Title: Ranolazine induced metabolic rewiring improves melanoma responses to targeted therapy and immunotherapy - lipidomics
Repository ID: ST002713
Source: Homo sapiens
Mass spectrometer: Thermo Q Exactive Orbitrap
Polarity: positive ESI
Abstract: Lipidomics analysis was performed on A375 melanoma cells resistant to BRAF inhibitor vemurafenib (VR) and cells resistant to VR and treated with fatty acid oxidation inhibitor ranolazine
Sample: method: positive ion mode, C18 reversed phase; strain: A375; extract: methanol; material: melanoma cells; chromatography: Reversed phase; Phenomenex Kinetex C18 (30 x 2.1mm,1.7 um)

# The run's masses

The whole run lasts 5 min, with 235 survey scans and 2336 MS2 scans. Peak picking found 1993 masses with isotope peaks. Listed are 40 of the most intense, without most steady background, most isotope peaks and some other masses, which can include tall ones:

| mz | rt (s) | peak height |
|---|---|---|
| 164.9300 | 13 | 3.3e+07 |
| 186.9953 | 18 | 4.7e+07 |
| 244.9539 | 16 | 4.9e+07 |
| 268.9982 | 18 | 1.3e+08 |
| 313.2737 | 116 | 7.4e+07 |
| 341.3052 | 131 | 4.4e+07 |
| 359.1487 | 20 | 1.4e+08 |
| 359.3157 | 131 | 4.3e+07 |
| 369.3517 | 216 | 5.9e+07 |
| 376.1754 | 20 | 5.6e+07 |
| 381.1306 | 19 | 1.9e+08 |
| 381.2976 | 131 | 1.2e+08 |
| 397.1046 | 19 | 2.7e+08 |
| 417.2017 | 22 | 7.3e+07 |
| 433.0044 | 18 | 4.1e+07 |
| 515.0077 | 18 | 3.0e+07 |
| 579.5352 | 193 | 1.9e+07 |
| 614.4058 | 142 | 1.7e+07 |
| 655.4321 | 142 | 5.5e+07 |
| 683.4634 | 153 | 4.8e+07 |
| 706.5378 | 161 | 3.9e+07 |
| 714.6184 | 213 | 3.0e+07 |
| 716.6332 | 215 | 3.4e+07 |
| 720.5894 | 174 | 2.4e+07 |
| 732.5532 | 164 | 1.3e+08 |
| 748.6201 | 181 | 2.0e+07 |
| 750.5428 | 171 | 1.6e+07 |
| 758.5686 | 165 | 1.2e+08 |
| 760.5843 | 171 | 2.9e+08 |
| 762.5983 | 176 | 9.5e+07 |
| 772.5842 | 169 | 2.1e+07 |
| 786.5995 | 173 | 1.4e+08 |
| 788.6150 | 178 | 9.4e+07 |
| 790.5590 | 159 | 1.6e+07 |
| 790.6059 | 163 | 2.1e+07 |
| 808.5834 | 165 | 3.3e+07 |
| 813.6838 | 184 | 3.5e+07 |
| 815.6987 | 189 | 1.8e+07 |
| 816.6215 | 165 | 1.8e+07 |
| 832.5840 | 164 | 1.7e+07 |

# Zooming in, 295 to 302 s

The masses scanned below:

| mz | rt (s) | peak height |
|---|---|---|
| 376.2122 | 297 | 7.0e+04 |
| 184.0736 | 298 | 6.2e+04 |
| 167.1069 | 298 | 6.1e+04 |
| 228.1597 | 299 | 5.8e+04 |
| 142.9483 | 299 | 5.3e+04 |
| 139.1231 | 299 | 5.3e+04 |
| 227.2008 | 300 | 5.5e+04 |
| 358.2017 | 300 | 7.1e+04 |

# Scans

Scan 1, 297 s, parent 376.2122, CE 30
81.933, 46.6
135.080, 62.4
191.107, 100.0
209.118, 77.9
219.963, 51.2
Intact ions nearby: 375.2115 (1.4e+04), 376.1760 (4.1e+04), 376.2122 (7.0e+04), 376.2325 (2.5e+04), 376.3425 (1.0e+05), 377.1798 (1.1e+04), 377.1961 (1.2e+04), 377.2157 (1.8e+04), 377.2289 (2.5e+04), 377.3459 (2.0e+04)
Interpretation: Likely Bisphenol A (2,3-dihydroxypropyl) glycidyl ether, CC(C)(c1ccc(OCC(O)CO)cc1)c1ccc(OCC2CO2)cc1 (C21H26O5, [M+NH4]+). The spectrum may be mixed.

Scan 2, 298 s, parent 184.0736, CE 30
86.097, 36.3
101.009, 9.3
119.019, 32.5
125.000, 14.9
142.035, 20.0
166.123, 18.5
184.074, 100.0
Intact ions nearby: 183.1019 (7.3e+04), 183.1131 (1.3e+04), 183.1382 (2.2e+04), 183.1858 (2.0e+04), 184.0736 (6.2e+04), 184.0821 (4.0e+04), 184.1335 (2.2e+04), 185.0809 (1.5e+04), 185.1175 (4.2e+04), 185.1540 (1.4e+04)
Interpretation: Ion formula C5H15NO4P+; adduct and structure open. The spectrum may be mixed.

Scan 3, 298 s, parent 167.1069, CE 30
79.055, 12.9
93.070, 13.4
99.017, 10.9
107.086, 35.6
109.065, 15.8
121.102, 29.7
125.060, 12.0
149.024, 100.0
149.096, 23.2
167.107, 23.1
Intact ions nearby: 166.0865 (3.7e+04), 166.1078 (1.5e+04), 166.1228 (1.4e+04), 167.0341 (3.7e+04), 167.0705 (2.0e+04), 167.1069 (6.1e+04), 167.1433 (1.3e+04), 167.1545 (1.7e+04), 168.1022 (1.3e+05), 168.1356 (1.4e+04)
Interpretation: Ion formula C10H15O2+; adduct and structure open. The spectrum may be mixed.
Assigned peaks:
  79.055 C6H7+
  93.070 C7H9+
  107.086 C8H11+
  109.065 C7H9O+
  121.102 C9H13+
  125.060 C7H9O2+
  149.096 C10H13O+
  167.107 C10H15O2+ (precursor)

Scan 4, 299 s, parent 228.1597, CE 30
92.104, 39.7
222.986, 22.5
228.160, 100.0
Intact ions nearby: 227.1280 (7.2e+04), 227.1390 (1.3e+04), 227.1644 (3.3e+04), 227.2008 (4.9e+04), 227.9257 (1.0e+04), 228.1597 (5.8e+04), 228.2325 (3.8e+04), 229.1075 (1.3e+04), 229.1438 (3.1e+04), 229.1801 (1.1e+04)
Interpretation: Ion formula C12H22NO3+; adduct and structure open. This ion alone may not settle the call. The spectrum may be mixed.

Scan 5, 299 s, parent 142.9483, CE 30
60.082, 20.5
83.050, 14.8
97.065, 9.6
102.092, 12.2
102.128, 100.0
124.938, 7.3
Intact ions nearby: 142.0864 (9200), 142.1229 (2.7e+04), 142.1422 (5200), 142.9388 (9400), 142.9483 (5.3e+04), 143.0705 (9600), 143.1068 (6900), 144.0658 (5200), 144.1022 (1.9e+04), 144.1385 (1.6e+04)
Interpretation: No annotation.

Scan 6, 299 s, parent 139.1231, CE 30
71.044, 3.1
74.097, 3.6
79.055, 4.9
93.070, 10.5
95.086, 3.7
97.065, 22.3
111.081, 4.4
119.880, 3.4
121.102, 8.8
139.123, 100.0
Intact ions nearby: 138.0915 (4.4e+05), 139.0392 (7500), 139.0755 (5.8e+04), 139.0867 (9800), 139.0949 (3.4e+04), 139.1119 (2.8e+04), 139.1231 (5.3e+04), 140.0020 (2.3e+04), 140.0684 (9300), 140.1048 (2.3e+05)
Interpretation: Tentative composition C8H15N2+. The spectrum may be mixed.

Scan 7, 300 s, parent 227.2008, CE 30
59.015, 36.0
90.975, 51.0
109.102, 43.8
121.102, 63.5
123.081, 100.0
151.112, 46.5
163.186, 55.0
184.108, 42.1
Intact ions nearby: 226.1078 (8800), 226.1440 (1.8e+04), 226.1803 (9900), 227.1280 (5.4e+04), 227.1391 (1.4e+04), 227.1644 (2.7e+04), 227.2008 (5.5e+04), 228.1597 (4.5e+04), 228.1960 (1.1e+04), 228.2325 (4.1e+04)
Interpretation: Tentative composition C14H27O2+. Much of the strong signal is not assigned to this ion. The spectrum may be mixed.

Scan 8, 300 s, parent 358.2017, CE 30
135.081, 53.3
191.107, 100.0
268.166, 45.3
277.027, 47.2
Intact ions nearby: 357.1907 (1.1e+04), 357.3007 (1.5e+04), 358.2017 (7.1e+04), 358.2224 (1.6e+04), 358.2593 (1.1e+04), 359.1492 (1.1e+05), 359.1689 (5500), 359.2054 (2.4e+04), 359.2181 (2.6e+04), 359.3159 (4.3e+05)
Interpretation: Likely Bisphenol A diglycidyl ether, CC(C)(c1ccc(OCC2CO2)cc1)c1ccc(OCC2CO2)cc1 or a close isomer (C21H24O4, [M+NH4]+). Likely class: Benzene and substituted derivatives.
Candidates for C21H24O4 [M+NH4]+, with the chance of each:
  Bisphenol A diglycidyl ether, CC(C)(c1ccc(OCC2CO2)cc1)c1ccc(OCC2CO2)cc1, p=0.41
  CC(C)(c1ccc(OCC2CO2)cc1)c1ccc(C2COOC2)cc1, p=0.04
  not listed, p=0.55
Assigned peaks:
  135.081 C9H11O+
  191.107 C12H15O2+

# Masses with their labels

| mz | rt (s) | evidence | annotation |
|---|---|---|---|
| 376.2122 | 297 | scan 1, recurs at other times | likely Bisphenol A (2,3-dihydroxypropyl) glycidyl ether, C21H26O5 [M+NH4]+ (the spectrum may be mixed), usually a lab contaminant (perhaps background, or a peak's tail) |
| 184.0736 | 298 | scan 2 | probably C5H15NO4P+ (the spectrum may be mixed) |
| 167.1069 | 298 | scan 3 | C10H15O2+ (the spectrum may be mixed) |
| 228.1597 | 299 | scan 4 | probably C12H22NO3+ (the spectrum may be mixed) |
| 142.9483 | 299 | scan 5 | no label |
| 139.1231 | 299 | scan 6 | tentatively C8H15N2+ (the spectrum may be mixed) |
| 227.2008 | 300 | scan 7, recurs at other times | tentatively C14H27O2+ (the spectrum may be mixed) (perhaps background, or a peak's tail) |
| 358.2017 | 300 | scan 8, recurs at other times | likely Bisphenol A diglycidyl ether or an isomer, C21H24O4 [M+NH4]+, usually a lab contaminant (perhaps background, or a peak's tail) |